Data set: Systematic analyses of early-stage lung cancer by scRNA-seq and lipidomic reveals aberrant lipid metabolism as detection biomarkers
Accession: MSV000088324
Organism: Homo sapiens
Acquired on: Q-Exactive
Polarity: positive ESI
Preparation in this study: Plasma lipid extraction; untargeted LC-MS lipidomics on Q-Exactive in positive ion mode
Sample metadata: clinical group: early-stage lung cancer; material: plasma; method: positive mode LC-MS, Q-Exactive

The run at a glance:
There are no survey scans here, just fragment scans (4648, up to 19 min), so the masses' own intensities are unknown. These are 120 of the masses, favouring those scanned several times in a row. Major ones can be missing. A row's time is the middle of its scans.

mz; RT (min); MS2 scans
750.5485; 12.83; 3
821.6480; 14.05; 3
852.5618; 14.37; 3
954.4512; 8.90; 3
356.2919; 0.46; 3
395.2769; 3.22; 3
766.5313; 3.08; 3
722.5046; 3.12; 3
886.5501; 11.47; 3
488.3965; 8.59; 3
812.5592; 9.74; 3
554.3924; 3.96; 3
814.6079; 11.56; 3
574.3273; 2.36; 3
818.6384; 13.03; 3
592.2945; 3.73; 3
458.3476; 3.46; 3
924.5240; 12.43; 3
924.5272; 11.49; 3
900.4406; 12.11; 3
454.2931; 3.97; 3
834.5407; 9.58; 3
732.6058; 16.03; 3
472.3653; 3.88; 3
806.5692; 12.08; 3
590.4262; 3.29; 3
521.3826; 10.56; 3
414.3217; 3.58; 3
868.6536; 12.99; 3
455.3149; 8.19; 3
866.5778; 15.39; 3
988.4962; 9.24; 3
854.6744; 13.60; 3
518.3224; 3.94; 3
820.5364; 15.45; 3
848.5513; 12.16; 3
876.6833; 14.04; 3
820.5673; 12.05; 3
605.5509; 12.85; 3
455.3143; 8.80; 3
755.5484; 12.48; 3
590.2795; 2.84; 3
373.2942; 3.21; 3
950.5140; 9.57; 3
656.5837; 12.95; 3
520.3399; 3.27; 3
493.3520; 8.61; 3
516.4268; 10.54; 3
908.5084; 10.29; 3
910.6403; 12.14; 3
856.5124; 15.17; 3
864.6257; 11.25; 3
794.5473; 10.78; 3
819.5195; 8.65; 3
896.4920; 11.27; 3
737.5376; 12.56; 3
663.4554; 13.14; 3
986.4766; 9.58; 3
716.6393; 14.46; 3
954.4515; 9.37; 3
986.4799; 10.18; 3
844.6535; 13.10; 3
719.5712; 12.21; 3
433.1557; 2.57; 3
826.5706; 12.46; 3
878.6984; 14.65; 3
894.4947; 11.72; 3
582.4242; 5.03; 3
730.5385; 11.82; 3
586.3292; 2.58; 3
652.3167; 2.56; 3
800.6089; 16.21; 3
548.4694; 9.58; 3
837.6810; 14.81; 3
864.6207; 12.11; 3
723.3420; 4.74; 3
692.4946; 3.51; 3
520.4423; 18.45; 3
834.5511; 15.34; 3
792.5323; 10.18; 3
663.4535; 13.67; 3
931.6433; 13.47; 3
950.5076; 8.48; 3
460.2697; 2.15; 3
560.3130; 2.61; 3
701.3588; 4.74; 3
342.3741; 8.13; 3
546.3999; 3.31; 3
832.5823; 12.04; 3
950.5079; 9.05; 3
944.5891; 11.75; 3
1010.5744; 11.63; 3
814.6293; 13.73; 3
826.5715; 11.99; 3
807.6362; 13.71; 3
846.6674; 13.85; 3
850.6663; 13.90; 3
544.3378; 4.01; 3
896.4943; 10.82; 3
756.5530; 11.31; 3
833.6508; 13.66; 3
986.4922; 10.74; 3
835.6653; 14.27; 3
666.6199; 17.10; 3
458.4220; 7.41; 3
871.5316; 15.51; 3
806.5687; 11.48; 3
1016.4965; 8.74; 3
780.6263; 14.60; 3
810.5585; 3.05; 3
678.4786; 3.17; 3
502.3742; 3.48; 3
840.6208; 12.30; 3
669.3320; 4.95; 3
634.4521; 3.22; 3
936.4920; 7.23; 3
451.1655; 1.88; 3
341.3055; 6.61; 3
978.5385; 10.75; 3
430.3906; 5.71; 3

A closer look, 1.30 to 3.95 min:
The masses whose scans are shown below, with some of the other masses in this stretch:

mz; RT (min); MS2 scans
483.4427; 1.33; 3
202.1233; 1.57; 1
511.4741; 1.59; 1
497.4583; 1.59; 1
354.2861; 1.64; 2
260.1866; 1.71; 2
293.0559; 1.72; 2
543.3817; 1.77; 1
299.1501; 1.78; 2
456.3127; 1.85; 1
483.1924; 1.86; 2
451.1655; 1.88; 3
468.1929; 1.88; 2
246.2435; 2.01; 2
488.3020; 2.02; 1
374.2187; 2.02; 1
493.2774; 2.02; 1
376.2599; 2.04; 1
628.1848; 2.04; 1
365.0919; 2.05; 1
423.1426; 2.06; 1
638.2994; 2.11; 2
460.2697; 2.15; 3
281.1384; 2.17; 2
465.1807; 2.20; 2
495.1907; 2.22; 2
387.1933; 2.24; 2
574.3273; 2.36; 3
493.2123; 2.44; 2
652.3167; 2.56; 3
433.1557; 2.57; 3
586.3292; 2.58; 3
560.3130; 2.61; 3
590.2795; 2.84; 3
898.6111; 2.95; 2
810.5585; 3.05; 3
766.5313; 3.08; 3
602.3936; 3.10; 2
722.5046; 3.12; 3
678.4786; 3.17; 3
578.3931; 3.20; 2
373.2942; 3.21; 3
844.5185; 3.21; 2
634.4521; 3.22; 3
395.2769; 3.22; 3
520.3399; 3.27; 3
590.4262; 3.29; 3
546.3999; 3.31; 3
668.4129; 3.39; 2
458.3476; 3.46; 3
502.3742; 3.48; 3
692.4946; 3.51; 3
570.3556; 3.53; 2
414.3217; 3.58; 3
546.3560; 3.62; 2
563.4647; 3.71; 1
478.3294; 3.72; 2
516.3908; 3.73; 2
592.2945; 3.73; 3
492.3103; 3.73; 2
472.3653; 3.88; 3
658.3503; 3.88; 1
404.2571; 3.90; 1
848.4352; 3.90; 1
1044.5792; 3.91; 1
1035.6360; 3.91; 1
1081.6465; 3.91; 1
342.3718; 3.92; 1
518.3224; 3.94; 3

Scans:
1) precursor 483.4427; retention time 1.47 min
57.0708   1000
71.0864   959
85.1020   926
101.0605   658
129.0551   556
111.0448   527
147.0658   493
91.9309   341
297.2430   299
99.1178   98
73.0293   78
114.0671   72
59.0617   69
Likely formula C30H58O4 ([M+H]+, ion C30H59O4+). Class: Fatty Acyls.
Possible structures for C30H58O4 [M+H]+ (probability): bis(10-methylundecyl) hexanedioate, CC(C)CCCCCCCCCOC(=O)CCCCC(=O)OCCCCCCCCCC(C)C 0.24; didodecyl hexanedioate, CCCCCCCCCCCCOC(=O)CCCCC(=O)OCCCCCCCCCCCC 0.09; bis(2-ethyldecyl) hexanedioate, CCCCCCCCC(CC)COC(=O)CCCCC(=O)OCC(CC)CCCCCCCC 0.05; bis(2-butyloctyl) hexanedioate, CCCCCCC(CCCC)COC(=O)CCCCC(=O)OCC(CCCC)CCCCCC 0.04; other 0.58
Assigned peaks: 297.2430 C18H33O3+ loss of C12H26O; 147.0658 C6H11O4+; 129.0551 C6H9O3+; 111.0448 C6H7O2+; 101.0605 C5H9O2+; 99.1178 C7H15+; 85.1020 C6H13+; 73.0293 C3H5O2+; 71.0864 C5H11+; 57.0708 C4H9+

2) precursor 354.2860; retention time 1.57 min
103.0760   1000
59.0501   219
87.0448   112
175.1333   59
Likely formula C17H36O6 ([M+NH4]+, ion C17H40NO6+). Class: Organooxygen compounds.
Possible structures for C17H36O6 [M+NH4]+ (probability): CCCCOCCOCCOCOCCOCCOCCCC 0.42; other 0.58
Assigned peaks: 175.1333 C9H19O3+; 103.0760 C5H11O2+; 87.0448 C4H7O2+; 59.0501 C3H7O+

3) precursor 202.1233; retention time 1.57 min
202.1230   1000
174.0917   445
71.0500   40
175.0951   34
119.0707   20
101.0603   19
Likely formula C13H15NO ([M+H]+, ion C13H16NO+). Class: Quinolines and derivatives.
Possible structures for C13H15NO [M+H]+ (probability): 6-ethoxy-2,4-dimethylquinoline, CCOc1ccc2nc(C)cc(C)c2c1 0.39; 6-ethoxy-2,3-dimethylquinoline, CCOc1ccc2nc(C)c(C)cc2c1 0.03; other 0.58
Assigned peaks: 202.1230 C13H16NO+ precursor; 174.0917 C11H12NO+ loss of C2H4; 71.0500 C4H7O+ loss of C9H9N

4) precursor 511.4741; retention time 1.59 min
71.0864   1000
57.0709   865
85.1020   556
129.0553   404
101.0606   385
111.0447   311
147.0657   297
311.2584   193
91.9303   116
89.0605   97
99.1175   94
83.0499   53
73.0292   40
The ion is C32H63O4+. Class: Fatty Acyls.
Assigned peaks: 311.2584 C19H35O3+; 147.0657 C6H11O4+; 129.0553 C6H9O3+; 111.0447 C6H7O2+; 101.0606 C5H9O2+; 99.1175 C7H15+; 85.1020 C6H13+; 83.0499 C5H7O+; 73.0292 C3H5O2+; 71.0864 C5H11+; 57.0709 C4H9+

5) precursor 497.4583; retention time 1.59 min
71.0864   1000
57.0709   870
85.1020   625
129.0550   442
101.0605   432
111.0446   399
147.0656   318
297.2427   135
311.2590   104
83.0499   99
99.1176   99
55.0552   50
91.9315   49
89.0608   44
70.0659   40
The ion is C31H61O4+. Class: Fatty Acyls.
Assigned peaks: 311.2590 C19H35O3+ loss of C12H26O; 297.2427 C18H33O3+; 147.0656 C6H11O4+; 129.0550 C6H9O3+; 111.0446 C6H7O2+; 101.0605 C5H9O2+; 99.1176 C7H15+; 85.1020 C6H13+; 83.0499 C5H7O+; 71.0864 C5H11+; 57.0709 C4H9+; 55.0552 C4H7+

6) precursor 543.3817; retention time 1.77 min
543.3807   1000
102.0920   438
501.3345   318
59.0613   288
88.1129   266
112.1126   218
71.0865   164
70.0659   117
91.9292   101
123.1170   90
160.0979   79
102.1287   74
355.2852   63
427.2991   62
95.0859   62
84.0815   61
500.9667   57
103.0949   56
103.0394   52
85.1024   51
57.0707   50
Losses from the precursor: C3H6 to 501.3345. By mass alone: 112.1126 C7H14N+, 103.0394 C4H7O3+, 102.1287 C6H16N+, 95.0859 C7H11+, 88.1129 C5H14N+, 85.1024 C6H13+, 84.0815 C5H10N+, 71.0865 C5H11+, 70.0659 C4H8N+, 59.0613 C2H7N2+, 57.0707 C4H9+. Formula candidates: C32H51N2O5+ 0.10.

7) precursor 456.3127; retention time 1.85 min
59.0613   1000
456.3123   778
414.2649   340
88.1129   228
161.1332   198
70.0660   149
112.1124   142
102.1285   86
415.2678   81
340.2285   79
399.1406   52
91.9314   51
By mass alone: 161.1332 C12H17+, 112.1124 C7H14N+, 102.1285 C6H16N+, 88.1129 C5H14N+, 70.0660 C4H8N+, 59.0613 C2H7N2+.

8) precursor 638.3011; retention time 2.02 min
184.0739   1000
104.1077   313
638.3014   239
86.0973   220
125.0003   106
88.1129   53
By mass alone: 104.1077 C5H14NO+, 88.1129 C5H14N+, 86.0973 C5H12N+.

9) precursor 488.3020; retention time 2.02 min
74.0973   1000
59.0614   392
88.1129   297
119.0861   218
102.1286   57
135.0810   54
[M+Na]+ of C26H43NO6; best candidate, uncertain: glycocholic acid, CC(CCC(=O)NCC(=O)O)C1CCC2C3C(O)CC4CC(O)CCC4(C)C3CC(O)C12C. Another ion of the same compound would help confirm this.
Assigned peaks: 135.0810 C9H11O+; 119.0861 C9H11+; 102.1286 C6H16N+; 88.1129 C5H14N+; 74.0973 C4H12N+

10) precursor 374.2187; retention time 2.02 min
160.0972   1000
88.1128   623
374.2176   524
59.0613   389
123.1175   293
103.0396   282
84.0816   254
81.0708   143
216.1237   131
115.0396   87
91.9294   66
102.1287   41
By mass alone: 123.1175 C9H15+, 115.0396 C5H7O3+, 103.0396 C4H7O3+, 88.1128 C5H14N+, 84.0816 C5H10N+, 81.0708 C6H9+, 59.0613 C2H7N2+.

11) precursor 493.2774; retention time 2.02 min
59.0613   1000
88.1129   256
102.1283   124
By mass alone: 102.1283 C6H16N+, 88.1129 C5H14N+, 59.0613 C2H7N2+.

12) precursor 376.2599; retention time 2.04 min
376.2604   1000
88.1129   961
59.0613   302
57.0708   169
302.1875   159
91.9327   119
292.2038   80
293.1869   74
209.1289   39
Likely formula C21H33N3O3 ([M+H]+, ion C21H34N3O3+). A better scan would help confirm this.
Possible structures for C21H33N3O3 [M+H]+ (probability): CC(C)(C)C(=O)Nc1cc(NC(=O)C(C)(C)C)cc(NC(=O)C(C)(C)C)c1 0.29; CC(C)(C)C(=O)c1c(N)c(C(=O)C(C)(C)C)c(N)c(C(=O)C(C)(C)C)c1N 0.06; CC(C)(C)C(=O)Nc1cccc(NC(=O)C(C)(C)C)c1NC(=O)C(C)(C)C 0.04; CC(C)CC(=O)Nc1cc(NC(=O)C(C)(C)C)cc(NC(=O)C(C)(C)C)c1 0.03; other 0.58
Assigned peaks: 376.2604 C21H34N3O3+ precursor; 302.1875 C17H24N3O2+ loss of C4H10O; 293.1869 C16H25N2O3+ loss of C5H9N; 292.2038 C16H26N3O2+ loss of C5H8O; 209.1289 C11H17N2O2+ loss of C10H17NO; 88.1129 C5H14N+; 59.0613 C2H7N2+; 57.0708 C4H9+

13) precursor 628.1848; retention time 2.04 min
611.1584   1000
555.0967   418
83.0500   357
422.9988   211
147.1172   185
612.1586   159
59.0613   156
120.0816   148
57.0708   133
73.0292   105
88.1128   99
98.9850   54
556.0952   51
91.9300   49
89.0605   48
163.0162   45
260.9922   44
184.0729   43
Losses from the precursor: NH3 to 611.1584. By mass alone: 147.1172 C11H15+, 120.0816 C8H10N+, 88.1128 C5H14N+, 73.0292 C3H5O2+, 59.0613 C2H7N2+, 57.0708 C4H9+. Formula candidates: C34H31ClN3O7+ 0.12.

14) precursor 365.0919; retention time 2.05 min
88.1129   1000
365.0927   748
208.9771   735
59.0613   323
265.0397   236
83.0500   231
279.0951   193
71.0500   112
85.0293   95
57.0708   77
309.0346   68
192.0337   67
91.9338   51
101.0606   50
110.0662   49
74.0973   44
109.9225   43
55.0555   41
Best ion formula, uncertain: C17H19ClN3O2S+. The selected precursor is its M+1 isotope peak.

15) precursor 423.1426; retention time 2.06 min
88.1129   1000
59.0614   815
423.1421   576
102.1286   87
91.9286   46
The ion is C22H24NaO7+. Another ion of the same compound would help confirm this. Much of the strong signal is not assigned to this ion.

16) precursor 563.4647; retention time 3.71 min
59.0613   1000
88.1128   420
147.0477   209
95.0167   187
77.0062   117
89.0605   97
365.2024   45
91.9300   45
By mass alone: 89.0605 C4H9O2+, 88.1128 C5H14N+, 59.0613 C2H7N2+.

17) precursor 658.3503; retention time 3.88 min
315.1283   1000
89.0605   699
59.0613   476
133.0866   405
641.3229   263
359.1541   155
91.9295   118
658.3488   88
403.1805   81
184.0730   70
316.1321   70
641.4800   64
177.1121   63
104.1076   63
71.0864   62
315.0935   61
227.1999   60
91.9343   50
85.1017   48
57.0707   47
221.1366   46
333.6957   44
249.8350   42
By mass alone: 104.1076 C5H14NO+, 89.0605 C4H9O2+, 71.0864 C5H11+, 59.0613 C2H7N2+.

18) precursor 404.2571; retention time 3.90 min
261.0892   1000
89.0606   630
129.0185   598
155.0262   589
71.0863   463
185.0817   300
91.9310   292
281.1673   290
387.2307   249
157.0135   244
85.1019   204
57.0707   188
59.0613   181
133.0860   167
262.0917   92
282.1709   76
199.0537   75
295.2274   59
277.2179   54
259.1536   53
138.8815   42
The ion is C21H39ClNO4+. A better scan would help confirm this.
Assigned peaks: 387.2307 C21H36ClO4+ loss of NH3; 295.2274 C18H31O3+ loss of C3H8ClNO; 277.2179 C18H29O2+; 261.0892 C12H18ClO4+ loss of C9H21N; 199.0537 C10H12ClO2+; 185.0817 C9H13O4+; 155.0262 C8H8ClO+; 129.0185 C5H5O4+; 85.1019 C6H13+; 71.0863 C5H11+; 57.0707 C4H9+

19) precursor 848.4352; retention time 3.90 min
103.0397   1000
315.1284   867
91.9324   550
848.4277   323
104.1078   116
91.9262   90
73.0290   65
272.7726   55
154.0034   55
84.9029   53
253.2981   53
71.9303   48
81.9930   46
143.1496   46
By mass alone: 104.1078 C5H14NO+, 103.0397 C4H7O3+, 73.0290 C3H5O2+.

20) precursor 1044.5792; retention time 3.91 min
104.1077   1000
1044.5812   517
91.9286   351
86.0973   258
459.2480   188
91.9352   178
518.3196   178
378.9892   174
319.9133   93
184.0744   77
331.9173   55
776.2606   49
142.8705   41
By mass alone: 104.1077 C5H14NO+, 86.0973 C5H12N+.

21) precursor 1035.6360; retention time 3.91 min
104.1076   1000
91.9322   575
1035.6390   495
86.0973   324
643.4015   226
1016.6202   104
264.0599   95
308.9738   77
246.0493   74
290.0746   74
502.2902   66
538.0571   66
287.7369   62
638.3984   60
By mass alone: 104.1076 C5H14NO+, 86.0973 C5H12N+.

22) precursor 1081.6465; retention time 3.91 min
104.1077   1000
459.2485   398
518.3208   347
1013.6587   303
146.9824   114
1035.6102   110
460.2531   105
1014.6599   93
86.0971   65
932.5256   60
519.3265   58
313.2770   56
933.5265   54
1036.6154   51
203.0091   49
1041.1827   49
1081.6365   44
Losses from the precursor: C2H6O to 1035.6102. By mass alone: 104.1077 C5H14NO+, 86.0971 C5H12N+.

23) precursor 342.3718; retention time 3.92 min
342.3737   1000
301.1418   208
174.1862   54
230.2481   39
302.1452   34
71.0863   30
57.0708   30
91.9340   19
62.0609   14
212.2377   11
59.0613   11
By mass alone: 174.1862 C10H24NO+, 71.0863 C5H11+, 62.0609 C2H8NO+, 59.0613 C2H7N2+, 57.0708 C4H9+.

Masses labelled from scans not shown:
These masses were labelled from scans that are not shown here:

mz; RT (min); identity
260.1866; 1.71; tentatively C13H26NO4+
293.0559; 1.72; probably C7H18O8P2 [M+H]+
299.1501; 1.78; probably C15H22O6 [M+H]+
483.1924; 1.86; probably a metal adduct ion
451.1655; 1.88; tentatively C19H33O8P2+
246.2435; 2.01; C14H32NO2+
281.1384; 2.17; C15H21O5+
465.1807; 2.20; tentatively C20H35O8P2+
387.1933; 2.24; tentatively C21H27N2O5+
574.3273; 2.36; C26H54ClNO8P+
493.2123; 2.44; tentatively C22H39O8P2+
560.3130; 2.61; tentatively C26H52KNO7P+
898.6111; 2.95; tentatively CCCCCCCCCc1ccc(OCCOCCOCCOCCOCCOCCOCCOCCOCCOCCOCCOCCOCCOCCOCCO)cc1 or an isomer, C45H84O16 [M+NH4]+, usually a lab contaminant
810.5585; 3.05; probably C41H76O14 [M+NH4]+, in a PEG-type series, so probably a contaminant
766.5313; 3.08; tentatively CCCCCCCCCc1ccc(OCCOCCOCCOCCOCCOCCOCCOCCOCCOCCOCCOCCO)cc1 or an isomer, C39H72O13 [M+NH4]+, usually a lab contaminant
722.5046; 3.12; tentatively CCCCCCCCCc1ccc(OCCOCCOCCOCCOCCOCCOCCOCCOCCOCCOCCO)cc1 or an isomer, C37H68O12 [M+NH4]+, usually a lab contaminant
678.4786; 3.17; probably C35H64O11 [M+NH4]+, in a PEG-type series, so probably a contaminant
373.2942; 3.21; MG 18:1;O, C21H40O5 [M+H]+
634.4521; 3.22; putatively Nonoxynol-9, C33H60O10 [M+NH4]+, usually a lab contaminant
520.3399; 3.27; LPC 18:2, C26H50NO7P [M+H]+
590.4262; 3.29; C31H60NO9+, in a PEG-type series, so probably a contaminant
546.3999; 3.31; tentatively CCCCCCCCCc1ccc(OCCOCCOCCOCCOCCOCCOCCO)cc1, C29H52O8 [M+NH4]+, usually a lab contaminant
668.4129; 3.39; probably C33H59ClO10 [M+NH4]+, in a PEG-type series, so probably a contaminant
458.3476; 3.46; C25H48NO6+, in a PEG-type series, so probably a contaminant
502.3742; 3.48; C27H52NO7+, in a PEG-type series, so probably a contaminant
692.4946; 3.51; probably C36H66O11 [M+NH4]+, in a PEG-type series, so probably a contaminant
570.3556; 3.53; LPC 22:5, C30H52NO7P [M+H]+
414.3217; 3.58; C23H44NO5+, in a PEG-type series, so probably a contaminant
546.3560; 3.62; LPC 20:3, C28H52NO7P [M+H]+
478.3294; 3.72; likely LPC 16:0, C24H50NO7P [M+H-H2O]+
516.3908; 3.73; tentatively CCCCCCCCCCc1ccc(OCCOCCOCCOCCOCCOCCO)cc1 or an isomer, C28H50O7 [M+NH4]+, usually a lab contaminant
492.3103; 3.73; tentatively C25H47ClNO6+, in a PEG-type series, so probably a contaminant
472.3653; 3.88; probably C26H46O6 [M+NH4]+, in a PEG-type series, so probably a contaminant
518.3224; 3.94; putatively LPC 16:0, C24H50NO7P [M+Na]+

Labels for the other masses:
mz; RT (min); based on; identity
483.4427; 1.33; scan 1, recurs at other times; probably C30H58O4 [M+H]+ (perhaps background, or a peak's tail)
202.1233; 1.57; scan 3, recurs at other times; probably C13H15NO [M+H]+ (perhaps background, or a peak's tail)
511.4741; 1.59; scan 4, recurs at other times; C32H63O4+ (perhaps background, or a peak's tail)
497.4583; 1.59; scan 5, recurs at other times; C31H61O4+ (perhaps background, or a peak's tail)
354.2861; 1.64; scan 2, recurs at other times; probably C17H36O6 [M+NH4]+ (perhaps background, or a peak's tail)
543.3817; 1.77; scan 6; unassigned
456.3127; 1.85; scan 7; unassigned
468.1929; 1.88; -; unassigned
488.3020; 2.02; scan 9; tentatively glycocholic acid, C26H43NO6 [M+Na]+
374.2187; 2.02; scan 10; unassigned
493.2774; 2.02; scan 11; unassigned
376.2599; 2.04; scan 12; probably C21H33N3O3 [M+H]+
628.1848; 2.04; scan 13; unassigned
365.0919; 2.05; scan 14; perhaps an isotope peak of C17H19ClN3O2S+
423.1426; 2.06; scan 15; probably C22H24NaO7+ (the spectrum may be mixed)
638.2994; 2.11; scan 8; unassigned
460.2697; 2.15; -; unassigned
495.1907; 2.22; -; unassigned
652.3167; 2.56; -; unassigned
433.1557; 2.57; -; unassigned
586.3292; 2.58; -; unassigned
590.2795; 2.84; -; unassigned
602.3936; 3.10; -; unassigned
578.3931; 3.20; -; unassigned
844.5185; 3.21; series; likely a PEG-type polymer or detergent, in a series with steps of C2H4O
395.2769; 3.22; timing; probably [M+Na]+ of the molecule that gives 373.2942 (MG 18:1;O)
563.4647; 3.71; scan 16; unassigned
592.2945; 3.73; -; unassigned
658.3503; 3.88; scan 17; unassigned
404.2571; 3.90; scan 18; probably C21H39ClNO4+
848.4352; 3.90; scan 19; unassigned
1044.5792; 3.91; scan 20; unassigned
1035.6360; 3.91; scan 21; unassigned
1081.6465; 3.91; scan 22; unassigned
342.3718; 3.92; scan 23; unassigned

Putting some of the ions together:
- At 3.21 min, 2 masses probably come from one molecule, MG 18:1;O (C21H40O5): 373.2942 [M+H]+ and 395.2769 [M+Na]+.